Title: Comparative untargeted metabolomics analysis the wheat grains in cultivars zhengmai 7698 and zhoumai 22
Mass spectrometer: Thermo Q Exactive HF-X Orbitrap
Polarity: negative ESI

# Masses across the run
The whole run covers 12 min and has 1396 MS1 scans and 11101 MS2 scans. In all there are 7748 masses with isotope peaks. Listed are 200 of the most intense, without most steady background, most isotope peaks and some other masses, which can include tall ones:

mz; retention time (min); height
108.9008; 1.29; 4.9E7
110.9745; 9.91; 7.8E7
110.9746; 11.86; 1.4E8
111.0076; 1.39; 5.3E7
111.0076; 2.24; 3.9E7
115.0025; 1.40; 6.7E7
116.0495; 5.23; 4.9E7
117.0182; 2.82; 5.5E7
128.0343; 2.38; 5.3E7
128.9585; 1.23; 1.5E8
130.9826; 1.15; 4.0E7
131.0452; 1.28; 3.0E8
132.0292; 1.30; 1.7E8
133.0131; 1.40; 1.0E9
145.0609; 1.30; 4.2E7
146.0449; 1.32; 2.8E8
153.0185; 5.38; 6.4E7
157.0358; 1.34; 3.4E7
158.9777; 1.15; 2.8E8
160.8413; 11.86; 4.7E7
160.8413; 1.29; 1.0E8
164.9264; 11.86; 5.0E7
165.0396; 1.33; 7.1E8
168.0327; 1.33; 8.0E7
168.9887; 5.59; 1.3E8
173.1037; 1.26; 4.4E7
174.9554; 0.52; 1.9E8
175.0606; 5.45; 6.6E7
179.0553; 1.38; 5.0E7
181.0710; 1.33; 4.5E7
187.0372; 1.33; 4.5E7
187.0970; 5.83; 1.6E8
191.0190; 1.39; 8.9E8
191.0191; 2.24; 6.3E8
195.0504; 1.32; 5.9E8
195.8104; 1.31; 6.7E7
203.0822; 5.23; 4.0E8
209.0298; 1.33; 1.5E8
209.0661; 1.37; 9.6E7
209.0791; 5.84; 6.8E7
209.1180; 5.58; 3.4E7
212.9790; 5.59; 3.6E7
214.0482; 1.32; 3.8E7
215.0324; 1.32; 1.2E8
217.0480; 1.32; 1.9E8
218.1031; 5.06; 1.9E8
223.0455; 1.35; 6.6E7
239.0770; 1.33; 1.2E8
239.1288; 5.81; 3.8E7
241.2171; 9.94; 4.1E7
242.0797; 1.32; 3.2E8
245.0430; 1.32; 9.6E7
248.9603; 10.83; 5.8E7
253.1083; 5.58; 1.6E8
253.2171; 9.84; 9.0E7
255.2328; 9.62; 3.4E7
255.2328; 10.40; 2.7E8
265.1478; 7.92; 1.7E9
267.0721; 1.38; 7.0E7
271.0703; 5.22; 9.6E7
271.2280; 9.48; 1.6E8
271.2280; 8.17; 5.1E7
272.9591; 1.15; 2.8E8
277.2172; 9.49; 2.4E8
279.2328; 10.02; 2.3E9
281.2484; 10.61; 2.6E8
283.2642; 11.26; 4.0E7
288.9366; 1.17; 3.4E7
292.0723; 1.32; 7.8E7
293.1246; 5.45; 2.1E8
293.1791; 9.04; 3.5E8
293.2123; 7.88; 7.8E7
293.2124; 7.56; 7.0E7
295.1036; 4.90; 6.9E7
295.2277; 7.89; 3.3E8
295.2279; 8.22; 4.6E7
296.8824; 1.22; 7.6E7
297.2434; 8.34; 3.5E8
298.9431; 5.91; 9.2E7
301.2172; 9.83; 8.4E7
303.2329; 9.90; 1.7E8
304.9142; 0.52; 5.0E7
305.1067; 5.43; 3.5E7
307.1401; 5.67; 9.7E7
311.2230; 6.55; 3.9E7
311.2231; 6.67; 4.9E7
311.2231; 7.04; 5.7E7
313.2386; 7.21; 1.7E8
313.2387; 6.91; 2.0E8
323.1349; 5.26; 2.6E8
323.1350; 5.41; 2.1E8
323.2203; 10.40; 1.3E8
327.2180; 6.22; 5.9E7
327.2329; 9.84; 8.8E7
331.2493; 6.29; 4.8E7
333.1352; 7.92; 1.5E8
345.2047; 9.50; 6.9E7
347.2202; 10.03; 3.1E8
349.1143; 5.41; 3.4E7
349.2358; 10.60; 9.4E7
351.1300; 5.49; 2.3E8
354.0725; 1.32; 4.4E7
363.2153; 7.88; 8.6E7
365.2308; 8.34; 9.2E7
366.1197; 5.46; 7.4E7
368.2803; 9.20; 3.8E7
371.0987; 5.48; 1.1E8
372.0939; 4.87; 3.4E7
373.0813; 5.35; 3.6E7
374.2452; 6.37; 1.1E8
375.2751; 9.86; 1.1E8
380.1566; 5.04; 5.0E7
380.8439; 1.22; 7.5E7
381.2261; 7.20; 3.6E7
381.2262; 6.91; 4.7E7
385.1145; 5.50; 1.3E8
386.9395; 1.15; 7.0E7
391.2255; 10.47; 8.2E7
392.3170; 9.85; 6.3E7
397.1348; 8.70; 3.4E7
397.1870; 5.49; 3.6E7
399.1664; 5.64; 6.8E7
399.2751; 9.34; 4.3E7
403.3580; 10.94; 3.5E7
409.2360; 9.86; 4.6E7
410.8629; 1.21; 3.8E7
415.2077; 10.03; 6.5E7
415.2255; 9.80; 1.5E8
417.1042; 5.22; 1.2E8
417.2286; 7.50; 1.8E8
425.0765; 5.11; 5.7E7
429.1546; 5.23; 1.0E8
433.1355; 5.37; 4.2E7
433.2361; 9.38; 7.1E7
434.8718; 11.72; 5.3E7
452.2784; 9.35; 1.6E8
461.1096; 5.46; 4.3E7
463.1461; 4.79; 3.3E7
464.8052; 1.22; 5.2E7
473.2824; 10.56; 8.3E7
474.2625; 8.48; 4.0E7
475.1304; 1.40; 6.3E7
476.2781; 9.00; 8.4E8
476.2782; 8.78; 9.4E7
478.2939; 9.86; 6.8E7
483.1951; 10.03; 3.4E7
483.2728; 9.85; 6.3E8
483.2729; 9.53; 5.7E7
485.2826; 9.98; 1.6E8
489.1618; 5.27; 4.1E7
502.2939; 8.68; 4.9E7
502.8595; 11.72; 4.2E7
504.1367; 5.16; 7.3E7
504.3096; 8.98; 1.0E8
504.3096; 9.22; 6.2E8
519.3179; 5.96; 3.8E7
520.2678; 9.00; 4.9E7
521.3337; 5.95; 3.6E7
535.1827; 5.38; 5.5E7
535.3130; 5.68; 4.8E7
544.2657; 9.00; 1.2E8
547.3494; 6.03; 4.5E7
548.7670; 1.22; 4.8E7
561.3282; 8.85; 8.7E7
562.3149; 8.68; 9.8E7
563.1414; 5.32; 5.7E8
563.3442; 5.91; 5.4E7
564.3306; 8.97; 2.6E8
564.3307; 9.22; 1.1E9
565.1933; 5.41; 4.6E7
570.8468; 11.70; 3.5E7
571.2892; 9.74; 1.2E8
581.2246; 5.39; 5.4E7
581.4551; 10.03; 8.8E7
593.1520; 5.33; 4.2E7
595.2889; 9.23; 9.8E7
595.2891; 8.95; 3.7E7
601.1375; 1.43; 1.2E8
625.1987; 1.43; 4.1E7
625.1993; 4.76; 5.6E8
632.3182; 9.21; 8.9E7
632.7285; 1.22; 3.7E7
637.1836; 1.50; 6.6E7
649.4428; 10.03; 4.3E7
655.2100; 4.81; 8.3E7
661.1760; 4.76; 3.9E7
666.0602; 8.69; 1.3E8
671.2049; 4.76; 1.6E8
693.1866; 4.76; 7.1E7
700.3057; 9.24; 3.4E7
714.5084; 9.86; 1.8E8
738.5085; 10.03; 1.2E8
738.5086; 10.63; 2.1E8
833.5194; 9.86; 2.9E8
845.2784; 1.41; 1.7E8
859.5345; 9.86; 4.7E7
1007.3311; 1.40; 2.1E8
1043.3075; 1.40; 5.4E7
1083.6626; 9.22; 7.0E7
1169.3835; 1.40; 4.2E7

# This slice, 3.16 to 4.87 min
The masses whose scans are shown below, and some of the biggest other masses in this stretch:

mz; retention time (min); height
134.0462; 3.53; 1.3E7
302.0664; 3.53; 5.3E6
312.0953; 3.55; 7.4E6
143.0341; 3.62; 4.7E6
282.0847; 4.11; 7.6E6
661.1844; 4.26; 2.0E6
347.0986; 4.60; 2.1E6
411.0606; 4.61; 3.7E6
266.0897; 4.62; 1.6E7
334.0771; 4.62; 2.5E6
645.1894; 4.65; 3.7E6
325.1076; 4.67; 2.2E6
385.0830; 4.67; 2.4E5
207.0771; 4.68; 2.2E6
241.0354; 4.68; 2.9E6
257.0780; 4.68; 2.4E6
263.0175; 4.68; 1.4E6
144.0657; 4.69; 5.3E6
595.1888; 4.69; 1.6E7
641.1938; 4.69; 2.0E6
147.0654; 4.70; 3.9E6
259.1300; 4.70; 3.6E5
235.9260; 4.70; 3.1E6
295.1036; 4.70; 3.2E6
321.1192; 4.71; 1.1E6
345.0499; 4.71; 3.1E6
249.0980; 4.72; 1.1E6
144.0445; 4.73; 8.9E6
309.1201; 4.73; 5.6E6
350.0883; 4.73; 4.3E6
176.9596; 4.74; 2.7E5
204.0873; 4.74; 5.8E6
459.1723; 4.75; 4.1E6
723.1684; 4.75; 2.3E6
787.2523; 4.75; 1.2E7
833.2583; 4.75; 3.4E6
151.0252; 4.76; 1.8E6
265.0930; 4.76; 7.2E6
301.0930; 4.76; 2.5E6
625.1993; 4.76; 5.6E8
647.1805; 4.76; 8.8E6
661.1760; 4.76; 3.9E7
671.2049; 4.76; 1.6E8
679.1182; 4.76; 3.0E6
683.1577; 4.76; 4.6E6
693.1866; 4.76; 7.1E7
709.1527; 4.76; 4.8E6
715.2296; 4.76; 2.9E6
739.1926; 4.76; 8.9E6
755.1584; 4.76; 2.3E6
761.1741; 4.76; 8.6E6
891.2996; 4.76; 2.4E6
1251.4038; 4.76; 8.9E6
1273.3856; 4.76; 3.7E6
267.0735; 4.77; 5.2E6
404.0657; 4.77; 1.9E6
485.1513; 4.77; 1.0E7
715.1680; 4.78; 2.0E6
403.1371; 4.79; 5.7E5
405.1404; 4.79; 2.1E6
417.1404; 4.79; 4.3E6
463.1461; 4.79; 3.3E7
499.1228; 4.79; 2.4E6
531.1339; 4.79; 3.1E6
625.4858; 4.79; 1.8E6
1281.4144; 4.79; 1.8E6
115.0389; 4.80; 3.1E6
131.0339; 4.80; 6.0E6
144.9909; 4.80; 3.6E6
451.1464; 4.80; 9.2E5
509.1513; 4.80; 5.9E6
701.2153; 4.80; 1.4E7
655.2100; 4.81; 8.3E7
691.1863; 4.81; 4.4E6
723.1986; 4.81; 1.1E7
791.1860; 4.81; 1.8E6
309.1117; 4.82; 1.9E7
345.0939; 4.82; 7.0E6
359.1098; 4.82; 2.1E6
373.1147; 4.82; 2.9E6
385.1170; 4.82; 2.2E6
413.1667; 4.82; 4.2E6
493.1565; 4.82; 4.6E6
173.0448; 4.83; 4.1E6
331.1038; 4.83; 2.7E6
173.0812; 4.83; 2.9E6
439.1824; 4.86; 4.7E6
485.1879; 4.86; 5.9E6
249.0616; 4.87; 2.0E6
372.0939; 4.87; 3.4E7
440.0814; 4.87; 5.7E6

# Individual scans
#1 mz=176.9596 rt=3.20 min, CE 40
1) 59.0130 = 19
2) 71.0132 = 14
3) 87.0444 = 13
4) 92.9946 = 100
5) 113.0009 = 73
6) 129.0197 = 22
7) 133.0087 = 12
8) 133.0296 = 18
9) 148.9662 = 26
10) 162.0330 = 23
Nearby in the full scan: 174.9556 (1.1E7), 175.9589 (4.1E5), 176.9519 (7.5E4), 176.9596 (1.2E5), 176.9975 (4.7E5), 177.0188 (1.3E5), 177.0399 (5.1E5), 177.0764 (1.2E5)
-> No annotation. The spectrum may be mixed.

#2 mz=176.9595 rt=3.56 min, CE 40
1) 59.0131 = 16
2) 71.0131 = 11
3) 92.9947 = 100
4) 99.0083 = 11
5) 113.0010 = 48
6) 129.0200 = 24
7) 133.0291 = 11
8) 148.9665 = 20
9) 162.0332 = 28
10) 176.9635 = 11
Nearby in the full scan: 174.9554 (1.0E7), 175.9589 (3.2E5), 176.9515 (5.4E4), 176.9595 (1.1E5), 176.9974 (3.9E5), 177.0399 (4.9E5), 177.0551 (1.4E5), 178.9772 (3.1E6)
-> Unassigned. The spectrum may be mixed.

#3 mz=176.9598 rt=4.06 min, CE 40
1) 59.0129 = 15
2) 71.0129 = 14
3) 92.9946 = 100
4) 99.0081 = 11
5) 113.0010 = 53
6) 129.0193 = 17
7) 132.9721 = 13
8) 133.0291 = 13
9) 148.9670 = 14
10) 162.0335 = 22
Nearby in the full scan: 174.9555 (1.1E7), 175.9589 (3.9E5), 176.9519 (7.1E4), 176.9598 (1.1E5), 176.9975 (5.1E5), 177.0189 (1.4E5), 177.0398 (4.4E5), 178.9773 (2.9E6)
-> Not annotated. The spectrum may be mixed.

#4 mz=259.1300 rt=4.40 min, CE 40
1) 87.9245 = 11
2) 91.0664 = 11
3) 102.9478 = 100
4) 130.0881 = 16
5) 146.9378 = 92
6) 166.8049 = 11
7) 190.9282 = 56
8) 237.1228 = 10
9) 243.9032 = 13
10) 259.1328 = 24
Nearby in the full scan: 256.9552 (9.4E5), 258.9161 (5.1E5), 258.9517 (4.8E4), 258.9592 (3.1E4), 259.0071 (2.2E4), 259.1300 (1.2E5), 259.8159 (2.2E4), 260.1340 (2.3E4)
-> Likely inorganic or metal-containing ion. Confidence 0.80. The spectrum may be mixed.

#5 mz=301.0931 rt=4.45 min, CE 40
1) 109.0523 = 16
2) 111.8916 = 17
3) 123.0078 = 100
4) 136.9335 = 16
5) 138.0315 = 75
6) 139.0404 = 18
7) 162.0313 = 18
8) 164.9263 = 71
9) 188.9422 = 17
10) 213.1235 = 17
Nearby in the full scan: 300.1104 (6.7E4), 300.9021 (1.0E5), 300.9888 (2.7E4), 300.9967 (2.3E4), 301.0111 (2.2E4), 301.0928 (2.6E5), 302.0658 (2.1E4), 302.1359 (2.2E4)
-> Best ion formula, uncertain: C13H17O8-. Confidence 0.65.
Fragment ions: 138.0315 C7H6O3-•; 162.0313 C9H6O3-•
Candidates for C13H18O8 [M-H]-, with the chance of each: Tachioside, COc1cc(OC2OC(CO)C(O)C(O)C2O)ccc1O, p=12%; Methoxybenzenediol + O-Hex, COc1cc(O)ccc1OC1OC(CO)C(O)C(O)C1O, p=5%; none of these, p=83%

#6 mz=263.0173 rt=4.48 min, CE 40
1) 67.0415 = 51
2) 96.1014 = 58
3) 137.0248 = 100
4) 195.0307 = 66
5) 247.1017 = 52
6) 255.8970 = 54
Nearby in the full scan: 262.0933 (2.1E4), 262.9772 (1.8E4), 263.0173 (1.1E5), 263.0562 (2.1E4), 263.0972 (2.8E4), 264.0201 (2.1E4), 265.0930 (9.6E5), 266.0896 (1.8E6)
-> Ion formula C10H8NaO7-; adduct and structure open. This ion alone may not settle the call.

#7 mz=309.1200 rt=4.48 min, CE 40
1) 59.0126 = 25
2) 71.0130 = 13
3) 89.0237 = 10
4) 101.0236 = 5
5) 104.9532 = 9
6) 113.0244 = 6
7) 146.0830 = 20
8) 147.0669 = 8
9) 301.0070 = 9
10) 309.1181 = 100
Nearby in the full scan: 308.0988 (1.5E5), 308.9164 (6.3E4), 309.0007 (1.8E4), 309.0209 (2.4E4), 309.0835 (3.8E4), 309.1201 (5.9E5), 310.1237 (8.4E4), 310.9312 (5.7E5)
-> Best ion formula, uncertain: C12H21O9-. A better scan would help confirm this. Confidence 0.82.
Fragment ions: 59.0126 C2H3O2-; 71.0130 C3H3O2-; 89.0237 C3H5O3-; 101.0236 C4H5O3-; 113.0244 C5H5O3-; 309.1181 C12H21O9- precursor
Candidates for C12H22O9 [M-H]-, with the chance of each: CC1OC(C)(OC2OC(CO)C(O)C(O)C2O)C(O)C1O, p=10%; OCC1OC(OC2CC(O)C(O)OC2CO)C(O)CC1O, p=6%; OCC1OC(OCC2CC(O)C(O)CO2)C(O)C(O)C1O, p=5%; CC1OCC(OC2OC(CO)C(O)C(O)C2O)C(O)C1O, p=5%; CC1OC(CO)C(O)C1OC1OC(CO)C(O)C(O)C1O, p=5%; none of these, p=69%

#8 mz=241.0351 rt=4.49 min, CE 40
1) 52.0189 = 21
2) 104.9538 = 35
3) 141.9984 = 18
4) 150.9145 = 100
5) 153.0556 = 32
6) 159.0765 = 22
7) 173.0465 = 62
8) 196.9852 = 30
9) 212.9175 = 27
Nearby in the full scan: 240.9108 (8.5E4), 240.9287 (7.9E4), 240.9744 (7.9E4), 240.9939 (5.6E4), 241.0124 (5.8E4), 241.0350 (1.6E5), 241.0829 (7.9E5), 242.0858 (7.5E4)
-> Likely inorganic or metal-containing ion. Confidence 0.80. The spectrum may be mixed.

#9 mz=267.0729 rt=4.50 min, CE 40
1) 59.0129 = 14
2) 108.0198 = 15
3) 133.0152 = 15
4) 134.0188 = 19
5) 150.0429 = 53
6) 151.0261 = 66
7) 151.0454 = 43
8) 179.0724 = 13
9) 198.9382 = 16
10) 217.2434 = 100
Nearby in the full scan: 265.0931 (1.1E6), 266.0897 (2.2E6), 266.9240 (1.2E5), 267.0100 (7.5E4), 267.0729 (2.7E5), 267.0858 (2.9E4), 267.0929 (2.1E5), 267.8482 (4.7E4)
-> Best ion formula, uncertain: C10H11N4O5-. Confidence 0.78. The spectrum may be mixed.
Fragment ions: 59.0129 C2H3O2-; 108.0198 C4H2N3O-; 150.0429 C7H6N2O2-•

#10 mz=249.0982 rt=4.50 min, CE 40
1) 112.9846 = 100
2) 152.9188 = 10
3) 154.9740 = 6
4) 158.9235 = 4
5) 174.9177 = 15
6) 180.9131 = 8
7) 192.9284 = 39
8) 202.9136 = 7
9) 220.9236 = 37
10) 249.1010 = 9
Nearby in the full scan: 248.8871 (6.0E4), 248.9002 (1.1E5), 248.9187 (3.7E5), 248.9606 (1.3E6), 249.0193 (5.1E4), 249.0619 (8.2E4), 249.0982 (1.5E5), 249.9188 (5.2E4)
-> Likely inorganic or metal-containing ion. Confidence 0.80. The spectrum may be mixed.

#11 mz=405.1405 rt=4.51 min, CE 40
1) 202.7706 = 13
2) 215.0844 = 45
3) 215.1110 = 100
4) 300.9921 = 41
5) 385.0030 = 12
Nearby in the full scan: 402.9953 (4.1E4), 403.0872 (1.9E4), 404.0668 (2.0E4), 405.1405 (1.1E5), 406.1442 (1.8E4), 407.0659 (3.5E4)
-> Ion formula C17H25O11-; adduct and structure open. A better scan would help confirm this. Much of the strong signal is not assigned to this ion.

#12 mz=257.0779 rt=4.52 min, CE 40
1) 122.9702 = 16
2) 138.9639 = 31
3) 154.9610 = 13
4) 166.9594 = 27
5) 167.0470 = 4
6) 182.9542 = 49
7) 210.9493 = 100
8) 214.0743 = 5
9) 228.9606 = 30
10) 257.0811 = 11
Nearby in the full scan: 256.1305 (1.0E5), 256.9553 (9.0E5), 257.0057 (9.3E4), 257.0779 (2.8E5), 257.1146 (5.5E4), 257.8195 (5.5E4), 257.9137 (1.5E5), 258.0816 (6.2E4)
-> Likely inorganic or metal-containing ion. Confidence 0.80. The spectrum may be mixed.

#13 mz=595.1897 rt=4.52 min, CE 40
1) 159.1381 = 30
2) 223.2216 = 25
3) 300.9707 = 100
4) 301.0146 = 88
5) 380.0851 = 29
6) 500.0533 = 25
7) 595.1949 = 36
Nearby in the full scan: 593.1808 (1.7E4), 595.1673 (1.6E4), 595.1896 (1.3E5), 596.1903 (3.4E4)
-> Ion formula C24H35O17-; adduct and structure open. A better scan would help confirm this.

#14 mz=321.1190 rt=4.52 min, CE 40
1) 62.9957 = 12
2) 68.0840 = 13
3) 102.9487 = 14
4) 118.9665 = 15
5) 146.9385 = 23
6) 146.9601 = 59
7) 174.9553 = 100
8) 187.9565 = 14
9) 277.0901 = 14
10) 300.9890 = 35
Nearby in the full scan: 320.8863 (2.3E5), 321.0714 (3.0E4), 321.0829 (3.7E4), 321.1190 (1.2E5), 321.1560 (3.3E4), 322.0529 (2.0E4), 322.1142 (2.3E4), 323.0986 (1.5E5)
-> Best ion formula, uncertain: C13H21O9-. This ion alone may not settle the call. Much of the strong signal is not assigned to this ion. The spectrum may be mixed.

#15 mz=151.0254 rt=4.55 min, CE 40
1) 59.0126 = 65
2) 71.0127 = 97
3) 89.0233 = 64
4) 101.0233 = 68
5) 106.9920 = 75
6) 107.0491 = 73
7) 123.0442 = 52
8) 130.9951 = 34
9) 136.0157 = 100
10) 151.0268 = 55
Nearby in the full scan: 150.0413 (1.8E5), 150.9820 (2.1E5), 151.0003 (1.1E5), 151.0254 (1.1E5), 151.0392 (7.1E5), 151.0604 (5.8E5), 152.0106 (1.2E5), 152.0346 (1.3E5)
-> Unknown. The spectrum may be mixed.

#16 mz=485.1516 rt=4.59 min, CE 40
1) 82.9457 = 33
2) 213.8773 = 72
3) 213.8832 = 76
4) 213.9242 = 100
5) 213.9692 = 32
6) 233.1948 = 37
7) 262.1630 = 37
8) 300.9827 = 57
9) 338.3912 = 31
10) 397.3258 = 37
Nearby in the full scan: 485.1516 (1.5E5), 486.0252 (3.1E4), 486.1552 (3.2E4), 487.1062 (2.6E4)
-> Ion formula C18H29O15-; adduct and structure open. A better scan would help confirm this. Much of the strong signal is not assigned to this ion.

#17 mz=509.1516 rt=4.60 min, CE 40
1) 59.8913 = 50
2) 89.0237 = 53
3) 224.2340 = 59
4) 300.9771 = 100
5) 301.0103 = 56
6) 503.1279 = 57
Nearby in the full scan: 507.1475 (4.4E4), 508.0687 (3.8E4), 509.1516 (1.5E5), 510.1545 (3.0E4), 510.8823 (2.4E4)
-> Ion formula C20H29O15-; adduct and structure open. A better scan would help confirm this. Much of the strong signal is not assigned to this ion.

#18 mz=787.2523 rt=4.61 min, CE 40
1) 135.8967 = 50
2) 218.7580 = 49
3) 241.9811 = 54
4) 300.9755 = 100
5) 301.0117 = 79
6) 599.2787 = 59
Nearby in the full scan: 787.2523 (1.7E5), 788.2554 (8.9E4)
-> Best ion formula, uncertain: C31H47O23-. A better scan would help confirm this. Much of the strong signal is not assigned to this ion.

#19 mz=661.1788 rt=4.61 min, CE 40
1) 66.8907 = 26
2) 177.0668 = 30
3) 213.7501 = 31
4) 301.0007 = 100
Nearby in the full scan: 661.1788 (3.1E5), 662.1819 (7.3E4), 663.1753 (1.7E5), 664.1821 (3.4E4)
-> Best ion formula, uncertain: C25H38ClO18-. This ion alone may not settle the call.

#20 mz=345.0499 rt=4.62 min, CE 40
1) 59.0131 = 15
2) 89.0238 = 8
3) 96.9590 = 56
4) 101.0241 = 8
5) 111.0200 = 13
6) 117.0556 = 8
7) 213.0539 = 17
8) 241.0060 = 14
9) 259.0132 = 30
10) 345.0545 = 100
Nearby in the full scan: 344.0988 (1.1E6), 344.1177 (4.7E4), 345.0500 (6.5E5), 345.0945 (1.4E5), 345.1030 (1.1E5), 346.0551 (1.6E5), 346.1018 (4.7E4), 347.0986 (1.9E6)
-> No confident match or formula.

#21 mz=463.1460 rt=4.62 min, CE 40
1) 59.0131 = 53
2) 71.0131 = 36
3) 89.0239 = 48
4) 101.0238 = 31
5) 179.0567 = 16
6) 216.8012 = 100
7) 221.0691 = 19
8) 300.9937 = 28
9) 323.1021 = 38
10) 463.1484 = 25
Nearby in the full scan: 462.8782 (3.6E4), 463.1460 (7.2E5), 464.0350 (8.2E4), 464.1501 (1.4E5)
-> Elutes with scan 17, and together they fit one molecule, C19H28O13, as [M+HCOO]- there and [M-H]- here. That would make the ion C19H27O13-.

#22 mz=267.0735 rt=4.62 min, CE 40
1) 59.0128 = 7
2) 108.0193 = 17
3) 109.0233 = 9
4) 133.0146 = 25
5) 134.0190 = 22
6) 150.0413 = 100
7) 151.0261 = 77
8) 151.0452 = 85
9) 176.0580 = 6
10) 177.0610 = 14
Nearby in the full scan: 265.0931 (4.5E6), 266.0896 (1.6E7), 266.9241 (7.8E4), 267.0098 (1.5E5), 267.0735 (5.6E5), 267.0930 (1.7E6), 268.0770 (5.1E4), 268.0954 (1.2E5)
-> Best ion formula, uncertain: C10H11N4O5-. The spectrum may be mixed.

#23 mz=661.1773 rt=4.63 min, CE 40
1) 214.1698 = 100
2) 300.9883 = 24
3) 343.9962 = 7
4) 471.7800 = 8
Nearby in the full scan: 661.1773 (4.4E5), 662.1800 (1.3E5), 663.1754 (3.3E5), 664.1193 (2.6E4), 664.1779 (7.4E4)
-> Best ion formula, uncertain: C25H38ClO18-. This ion alone may not settle the call. Much of the strong signal is not assigned to this ion.

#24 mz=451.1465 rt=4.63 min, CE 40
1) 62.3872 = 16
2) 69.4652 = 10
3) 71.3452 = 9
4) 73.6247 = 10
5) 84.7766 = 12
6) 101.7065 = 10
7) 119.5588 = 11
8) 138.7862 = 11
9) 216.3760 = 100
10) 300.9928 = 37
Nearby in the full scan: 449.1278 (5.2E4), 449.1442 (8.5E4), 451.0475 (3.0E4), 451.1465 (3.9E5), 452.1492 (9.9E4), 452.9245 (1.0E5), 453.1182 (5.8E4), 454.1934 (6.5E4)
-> Best ion formula, uncertain: C18H27O13-. This ion alone may not settle the call. Much of the strong signal is not assigned to this ion.

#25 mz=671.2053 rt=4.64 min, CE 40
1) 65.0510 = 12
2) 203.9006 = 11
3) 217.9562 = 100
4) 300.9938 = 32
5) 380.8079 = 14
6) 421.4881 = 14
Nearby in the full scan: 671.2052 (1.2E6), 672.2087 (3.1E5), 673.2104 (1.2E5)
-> Comes out with scan 19, and the two masses fit one molecule, C25H38O18, as [M+Cl]- there and [M+HCOO]- here. So this ion is probably C26H39O20-.

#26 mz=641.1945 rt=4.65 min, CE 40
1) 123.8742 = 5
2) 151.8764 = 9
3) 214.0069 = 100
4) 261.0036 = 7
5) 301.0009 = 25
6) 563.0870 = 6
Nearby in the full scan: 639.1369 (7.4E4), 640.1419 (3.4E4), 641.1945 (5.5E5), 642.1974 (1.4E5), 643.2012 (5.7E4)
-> Ion formula C25H37O19-; adduct and structure open. This ion alone may not settle the call. Much of the strong signal is not assigned to this ion.

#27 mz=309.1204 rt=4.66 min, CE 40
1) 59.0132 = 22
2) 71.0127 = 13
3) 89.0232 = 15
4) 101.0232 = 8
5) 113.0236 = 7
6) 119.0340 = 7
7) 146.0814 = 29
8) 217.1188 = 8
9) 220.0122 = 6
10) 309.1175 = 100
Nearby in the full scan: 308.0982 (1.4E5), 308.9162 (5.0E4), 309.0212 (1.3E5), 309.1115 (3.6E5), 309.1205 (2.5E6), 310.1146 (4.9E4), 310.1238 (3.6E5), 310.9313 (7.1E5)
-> Best ion formula, uncertain: C12H21O9-. A better scan would help confirm this. Confidence 0.81.
Fragment ions: 59.0132 C2H3O2-; 71.0127 C3H3O2-; 89.0232 C3H5O3-; 101.0232 C4H5O3-; 113.0236 C5H5O3-; 119.0340 C4H7O4-; 309.1175 C12H21O9- precursor
Candidates for C12H22O9 [M-H]-, with the chance of each: CC1OC(C)(OC2OC(CO)C(O)C(O)C2O)C(O)C1O, p=10%; OCC1OC(OC2CC(O)C(O)OC2CO)C(O)CC1O, p=6%; OCC1OC(OCC2CC(O)C(O)CO2)C(O)C(O)C1O, p=5%; CC1OCC(OC2OC(CO)C(O)C(O)C2O)C(O)C1O, p=5%; CC1OC(CO)C(O)C1OC1OC(CO)C(O)C(O)C1O, p=5%; none of these, p=69%

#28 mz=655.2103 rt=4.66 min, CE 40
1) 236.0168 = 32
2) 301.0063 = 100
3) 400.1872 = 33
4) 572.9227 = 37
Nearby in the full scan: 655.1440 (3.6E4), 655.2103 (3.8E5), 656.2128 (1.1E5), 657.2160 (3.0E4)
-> Best ion formula, uncertain: C26H39O19-. This ion alone may not settle the call.

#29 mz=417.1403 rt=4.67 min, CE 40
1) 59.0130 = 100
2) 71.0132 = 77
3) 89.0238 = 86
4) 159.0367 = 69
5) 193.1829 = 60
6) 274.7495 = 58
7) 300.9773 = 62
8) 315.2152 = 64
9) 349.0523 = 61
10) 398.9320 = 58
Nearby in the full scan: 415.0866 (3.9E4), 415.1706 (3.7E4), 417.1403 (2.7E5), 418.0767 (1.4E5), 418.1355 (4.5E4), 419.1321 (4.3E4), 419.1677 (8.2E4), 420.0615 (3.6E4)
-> Best ion formula, uncertain: C18H25O11-. Much of the strong signal is not assigned to this ion.

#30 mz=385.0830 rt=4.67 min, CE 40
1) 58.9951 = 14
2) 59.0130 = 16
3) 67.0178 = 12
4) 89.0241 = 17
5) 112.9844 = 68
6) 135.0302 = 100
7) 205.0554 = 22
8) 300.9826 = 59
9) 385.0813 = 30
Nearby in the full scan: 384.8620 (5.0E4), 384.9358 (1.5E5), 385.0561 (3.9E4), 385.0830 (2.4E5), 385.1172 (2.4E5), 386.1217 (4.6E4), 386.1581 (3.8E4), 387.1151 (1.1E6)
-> Unknown. The spectrum may be mixed.

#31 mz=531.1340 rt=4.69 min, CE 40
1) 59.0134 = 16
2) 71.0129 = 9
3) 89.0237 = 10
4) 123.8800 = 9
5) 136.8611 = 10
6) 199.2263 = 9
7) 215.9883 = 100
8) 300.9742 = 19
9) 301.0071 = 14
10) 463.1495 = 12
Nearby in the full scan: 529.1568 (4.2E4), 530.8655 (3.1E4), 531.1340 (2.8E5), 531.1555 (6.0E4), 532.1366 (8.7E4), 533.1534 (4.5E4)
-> Comes out with scan 17, and together they fit one molecule, C19H28O13, as [M+HCOO]- there and [M-H+HCOONa]- here. Going by this scan only: No annotation.

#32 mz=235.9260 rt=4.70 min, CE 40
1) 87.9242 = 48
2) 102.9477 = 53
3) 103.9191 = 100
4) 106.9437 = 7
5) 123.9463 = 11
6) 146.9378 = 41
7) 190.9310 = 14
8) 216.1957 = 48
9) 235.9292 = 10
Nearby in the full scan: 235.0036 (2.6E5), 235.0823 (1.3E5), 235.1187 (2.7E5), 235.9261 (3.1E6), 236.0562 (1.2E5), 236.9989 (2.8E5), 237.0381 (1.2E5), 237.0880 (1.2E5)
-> Likely inorganic or metal-containing ion. Confidence 0.80.

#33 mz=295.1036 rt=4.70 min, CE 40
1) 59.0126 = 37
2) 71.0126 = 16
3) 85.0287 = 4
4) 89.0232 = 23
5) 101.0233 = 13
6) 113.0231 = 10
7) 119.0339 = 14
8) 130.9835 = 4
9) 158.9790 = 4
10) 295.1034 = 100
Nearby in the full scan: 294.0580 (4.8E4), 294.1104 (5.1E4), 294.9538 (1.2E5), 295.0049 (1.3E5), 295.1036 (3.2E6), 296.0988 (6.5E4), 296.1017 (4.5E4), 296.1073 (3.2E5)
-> Unassigned.

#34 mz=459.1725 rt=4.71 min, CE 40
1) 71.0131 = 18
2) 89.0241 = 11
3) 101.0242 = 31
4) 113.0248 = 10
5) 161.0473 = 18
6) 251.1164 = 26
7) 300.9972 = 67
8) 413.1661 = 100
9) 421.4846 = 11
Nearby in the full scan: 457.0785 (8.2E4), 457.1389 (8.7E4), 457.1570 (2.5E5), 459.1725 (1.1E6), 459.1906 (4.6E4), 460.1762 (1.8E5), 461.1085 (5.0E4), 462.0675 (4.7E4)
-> Best ion formula, uncertain: C17H31O14-. A better scan would help confirm this.

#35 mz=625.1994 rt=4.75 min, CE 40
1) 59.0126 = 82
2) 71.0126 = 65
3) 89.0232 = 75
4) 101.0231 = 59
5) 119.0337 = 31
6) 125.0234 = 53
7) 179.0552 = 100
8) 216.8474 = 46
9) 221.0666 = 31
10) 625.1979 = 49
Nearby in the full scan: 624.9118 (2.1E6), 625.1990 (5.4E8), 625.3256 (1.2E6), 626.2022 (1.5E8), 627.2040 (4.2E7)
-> Elutes with scan 19, and the two masses fit one molecule, C25H38O18, as [M+Cl]- there and [M-H]- here. [M-H]- of C25H38O18; a weak lead is COc1ccc(OC2OC(COC3OC(COC4OC(CO)C(O)C(O)C4O)C(O)C(O)C3O)C(O)C(O)C2O)cc1O or something close to it. Confidence 0.51.
Fragment ions: 59.0126 C2H3O2-; 71.0126 C3H3O2-; 89.0232 C3H5O3-; 101.0231 C4H5O3-; 119.0337 C4H7O4-; 125.0234 C6H5O3-; 179.0552 C6H11O6-; 625.1979 C25H37O18- precursor

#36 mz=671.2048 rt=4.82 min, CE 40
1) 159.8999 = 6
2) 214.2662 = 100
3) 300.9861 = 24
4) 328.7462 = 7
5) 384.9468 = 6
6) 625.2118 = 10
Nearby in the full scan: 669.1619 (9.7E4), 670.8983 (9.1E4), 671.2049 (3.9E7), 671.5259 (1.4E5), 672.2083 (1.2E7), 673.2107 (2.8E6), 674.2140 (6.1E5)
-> Appears at about the same time as scan 35, and the two masses fit one molecule, C25H38O18, as [M-H]- there and [M+HCOO]- here. So this ion is probably C26H39O20-.

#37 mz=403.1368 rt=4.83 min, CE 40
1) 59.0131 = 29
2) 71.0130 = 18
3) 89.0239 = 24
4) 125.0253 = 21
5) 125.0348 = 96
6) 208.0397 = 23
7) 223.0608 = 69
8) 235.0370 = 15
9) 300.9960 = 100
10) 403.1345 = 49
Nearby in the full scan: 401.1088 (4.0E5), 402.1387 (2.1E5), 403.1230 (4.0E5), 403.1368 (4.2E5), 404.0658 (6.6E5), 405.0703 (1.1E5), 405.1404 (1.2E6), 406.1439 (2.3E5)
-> No annotation.

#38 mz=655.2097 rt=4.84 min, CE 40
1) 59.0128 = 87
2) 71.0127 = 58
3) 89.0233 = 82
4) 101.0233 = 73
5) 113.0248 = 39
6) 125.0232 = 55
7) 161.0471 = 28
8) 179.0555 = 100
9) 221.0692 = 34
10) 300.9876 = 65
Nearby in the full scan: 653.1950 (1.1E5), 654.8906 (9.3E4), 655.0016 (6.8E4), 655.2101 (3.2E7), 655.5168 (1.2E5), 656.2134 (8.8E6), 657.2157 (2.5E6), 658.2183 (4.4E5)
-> Best ion formula, uncertain: C26H39O19-. Confidence 0.83.
Fragment ions: 59.0128 C2H3O2-; 71.0127 C3H3O2-; 89.0233 C3H5O3-; 101.0233 C4H5O3-; 125.0232 C6H5O3-; 179.0555 C6H11O6-

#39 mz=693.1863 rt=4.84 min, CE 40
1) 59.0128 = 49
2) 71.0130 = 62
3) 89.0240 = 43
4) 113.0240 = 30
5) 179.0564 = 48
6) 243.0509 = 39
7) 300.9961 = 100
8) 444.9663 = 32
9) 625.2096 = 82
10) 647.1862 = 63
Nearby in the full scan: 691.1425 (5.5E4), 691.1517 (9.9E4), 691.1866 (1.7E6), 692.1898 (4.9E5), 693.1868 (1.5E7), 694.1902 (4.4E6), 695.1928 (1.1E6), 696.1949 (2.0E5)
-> Elutes with scan 35, and the two masses fit one molecule, C25H38O18, as [M-H]- there and [M-H+HCOONa]- here. The ion is then C26H38NaO20-.

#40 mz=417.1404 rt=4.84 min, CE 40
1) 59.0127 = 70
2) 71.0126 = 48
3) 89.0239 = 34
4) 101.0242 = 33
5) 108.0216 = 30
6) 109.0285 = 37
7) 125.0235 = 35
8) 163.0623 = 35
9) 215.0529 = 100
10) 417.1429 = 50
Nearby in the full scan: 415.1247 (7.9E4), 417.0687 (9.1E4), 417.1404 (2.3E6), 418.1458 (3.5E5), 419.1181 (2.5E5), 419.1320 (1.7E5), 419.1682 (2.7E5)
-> Ion C18H25O11-, likely [M-H]- of C18H26O11; structure open. Confidence 0.82.
Fragment ions: 59.0127 C2H3O2-; 71.0126 C3H3O2-; 89.0239 C3H5O3-; 101.0242 C4H5O3-; 108.0216 C6H4O2-•; 109.0285 C6H5O2-; 125.0235 C6H5O3-
Candidates for C18H26O11 [M-H]-, with the chance of each: CC1OC(OCC2OC(Oc3ccc(O)cc3)C(O)C(O)C2O)C(O)C(O)C1O, p=37%; OCC1OC(OC2C(O)C(CO)OC(c3cccc(O)c3)C2O)C(O)C(O)C1O, p=6%; COc1ccccc1OC1OC(COC2OC(CO)C(O)C2O)C(O)C(O)C1O, p=4%; none of these, p=53%

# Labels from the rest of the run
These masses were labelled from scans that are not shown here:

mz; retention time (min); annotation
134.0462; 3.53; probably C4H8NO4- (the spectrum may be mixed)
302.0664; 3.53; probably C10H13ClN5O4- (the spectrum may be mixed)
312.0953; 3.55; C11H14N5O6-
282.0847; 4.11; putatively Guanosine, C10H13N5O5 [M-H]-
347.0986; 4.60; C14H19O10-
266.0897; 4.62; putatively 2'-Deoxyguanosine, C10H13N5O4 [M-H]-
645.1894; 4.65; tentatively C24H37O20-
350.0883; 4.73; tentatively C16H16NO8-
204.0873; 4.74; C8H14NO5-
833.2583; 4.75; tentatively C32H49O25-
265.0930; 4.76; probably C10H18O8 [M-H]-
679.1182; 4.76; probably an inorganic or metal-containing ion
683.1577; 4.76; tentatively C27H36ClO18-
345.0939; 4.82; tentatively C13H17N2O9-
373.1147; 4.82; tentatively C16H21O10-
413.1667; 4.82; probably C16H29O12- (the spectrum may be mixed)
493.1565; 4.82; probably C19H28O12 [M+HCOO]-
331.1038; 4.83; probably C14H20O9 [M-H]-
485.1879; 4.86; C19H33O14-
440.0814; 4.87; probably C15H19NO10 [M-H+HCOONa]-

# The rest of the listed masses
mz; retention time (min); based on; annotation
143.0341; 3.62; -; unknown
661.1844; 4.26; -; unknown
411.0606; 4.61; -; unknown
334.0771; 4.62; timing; probably [M-H+HCOONa]- of the molecule that gives 266.0897 (putatively 2'-Deoxyguanosine)
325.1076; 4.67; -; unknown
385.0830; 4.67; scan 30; unknown
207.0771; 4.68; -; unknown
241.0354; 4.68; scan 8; probably an inorganic or metal-containing ion
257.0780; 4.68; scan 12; probably an inorganic or metal-containing ion
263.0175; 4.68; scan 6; probably C10H8NaO7-
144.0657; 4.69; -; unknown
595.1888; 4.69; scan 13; probably C24H35O17-
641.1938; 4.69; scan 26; probably C25H37O19- (the spectrum may be mixed)
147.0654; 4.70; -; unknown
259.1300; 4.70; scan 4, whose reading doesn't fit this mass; unknown
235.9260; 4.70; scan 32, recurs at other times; probably an inorganic or metal-containing ion (perhaps background, or a peak's tail)
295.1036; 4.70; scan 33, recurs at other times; unknown (perhaps background, or a peak's tail)
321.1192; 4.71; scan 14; tentatively C13H21O9- (the spectrum may be mixed)
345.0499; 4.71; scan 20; unknown
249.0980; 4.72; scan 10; probably an inorganic or metal-containing ion
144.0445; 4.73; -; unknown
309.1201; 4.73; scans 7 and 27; tentatively C12H21O9-
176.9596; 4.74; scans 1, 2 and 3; unknown
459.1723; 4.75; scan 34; tentatively C17H31O14-
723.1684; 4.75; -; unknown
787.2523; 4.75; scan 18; tentatively C31H47O23- (the spectrum may be mixed)
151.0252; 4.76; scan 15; unknown
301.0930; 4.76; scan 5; tentatively C13H17O8-
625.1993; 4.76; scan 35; tentatively COc1ccc(OC2OC(COC3OC(COC4OC(CO)C(O)C(O)C4O)C(O)C(O)C3O)C(O)C(O)C2O)cc1O or an isomer, C25H38O18 [M-H]-
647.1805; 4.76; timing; probably [M+Na-2H]- of the molecule that gives 625.1993 (C25H38O18)
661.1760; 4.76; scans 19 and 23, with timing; probably [M+Cl]- of the molecule that gives 625.1993 (C25H38O18)
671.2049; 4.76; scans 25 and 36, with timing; probably [M+HCOO]- of the molecule that gives 625.1993 (C25H38O18)
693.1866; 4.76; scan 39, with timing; probably [M-H+HCOONa]- of the molecule that gives 625.1993 (C25H38O18)
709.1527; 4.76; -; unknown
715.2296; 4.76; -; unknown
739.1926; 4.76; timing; probably [M+CF3COO]- of the molecule that gives 625.1993 (C25H38O18)
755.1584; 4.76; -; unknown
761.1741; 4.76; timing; probably [M+CF3COO]- of the molecule that gives 683.1577 (tentatively C27H36O18)
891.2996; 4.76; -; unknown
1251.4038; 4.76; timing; probably [2M-H]- of the molecule that gives 625.1993 (C25H38O18)
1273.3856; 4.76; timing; probably [2M+Na-2H]- of the molecule that gives 625.1993 (C25H38O18)
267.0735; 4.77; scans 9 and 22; tentatively C10H11N4O5- (the spectrum may be mixed)
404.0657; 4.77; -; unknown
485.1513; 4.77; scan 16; probably C18H29O15- (the spectrum may be mixed)
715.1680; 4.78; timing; probably [M-H+HCOONa]- of the molecule that gives 683.1577 (tentatively C27H36O18)
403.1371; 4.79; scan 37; unknown
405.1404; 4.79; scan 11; probably C17H25O11- (the spectrum may be mixed)
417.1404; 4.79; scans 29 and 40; probably C18H26O11 [M-H]-
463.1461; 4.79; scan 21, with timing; probably [M+HCOO]- of the molecule that gives 417.1404 (C18H26O11)
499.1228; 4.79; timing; probably [M+Cl]- of the molecule that gives 509.1513 (C19H28O13)
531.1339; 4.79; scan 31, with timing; probably [M+CF3COO]- of the molecule that gives 417.1404 (C18H26O11)
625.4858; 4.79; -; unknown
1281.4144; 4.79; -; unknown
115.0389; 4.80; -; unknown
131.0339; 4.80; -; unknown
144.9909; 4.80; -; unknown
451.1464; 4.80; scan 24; tentatively C18H27O13- (the spectrum may be mixed)
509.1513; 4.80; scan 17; probably C20H29O15- (the spectrum may be mixed), which with 499.1228 fits [M+HCOO]- of C19H28O13
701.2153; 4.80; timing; probably [M+HCOO]- of the molecule that gives 655.2100 (tentatively C26H40O19)
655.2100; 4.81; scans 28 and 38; tentatively C26H39O19-, which with 701.2153, 691.1863 and 723.1986 fits [M-H]- of C26H40O19
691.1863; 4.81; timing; probably [M+Cl]- of the molecule that gives 655.2100 (tentatively C26H40O19)
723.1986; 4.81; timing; probably [M-H+HCOONa]- of the molecule that gives 655.2100 (tentatively C26H40O19)
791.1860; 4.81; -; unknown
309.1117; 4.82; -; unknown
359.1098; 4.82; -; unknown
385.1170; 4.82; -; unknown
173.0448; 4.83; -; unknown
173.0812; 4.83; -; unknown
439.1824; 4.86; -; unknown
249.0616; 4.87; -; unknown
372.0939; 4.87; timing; probably [M-H]- of the molecule that gives 440.0814 (C15H19NO10)

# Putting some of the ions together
- At 4.62 min, 2 masses probably come from one molecule, putatively 2'-Deoxyguanosine (C10H13N5O4): 266.0897 [M-H]- and 334.0771 [M-H+HCOONa]-.
- At 4.76 min, 8 masses probably come from one molecule, tentatively COc1ccc(OC2OC(COC3OC(COC4OC(CO)C(O)C(O)C4O)C(O)C(O)C3O)C(O)C(O)C2O)cc1O or an isomer (C25H38O18): 625.1993 [M-H]-, 671.2049 [M+HCOO]-, 661.1760 [M+Cl]-, 647.1805 [M+Na-2H]-, 693.1866 [M-H+HCOONa]-, 739.1926 [M+CF3COO]-, 1251.4038 [2M-H]- and 1273.3856 [2M+Na-2H]-.
- At 4.76 min, 3 masses probably come from one molecule, C27H36O18: 683.1577 [M+Cl]-, 715.1680 [M-H+HCOONa]- and 761.1741 [M+CF3COO]-.
- At 4.79 min, 3 masses probably come from one molecule, C18H26O11: 417.1404 [M-H]-, 463.1461 [M+HCOO]- and 531.1339 [M+CF3COO]-.
- At 4.80 min, 2 masses probably come from one molecule, C19H28O13: 509.1513 [M+HCOO]- and 499.1228 [M+Cl]-.
- At 4.81 min, 4 masses probably come from one molecule, C26H40O19: 655.2100 [M-H]-, 701.2153 [M+HCOO]-, 691.1863 [M+Cl]- and 723.1986 [M-H+HCOONa]-.
- At 4.87 min, 2 masses probably come from one molecule, C15H19NO10: 440.0814 [M-H+HCOONa]- and 372.0939 [M-H]-.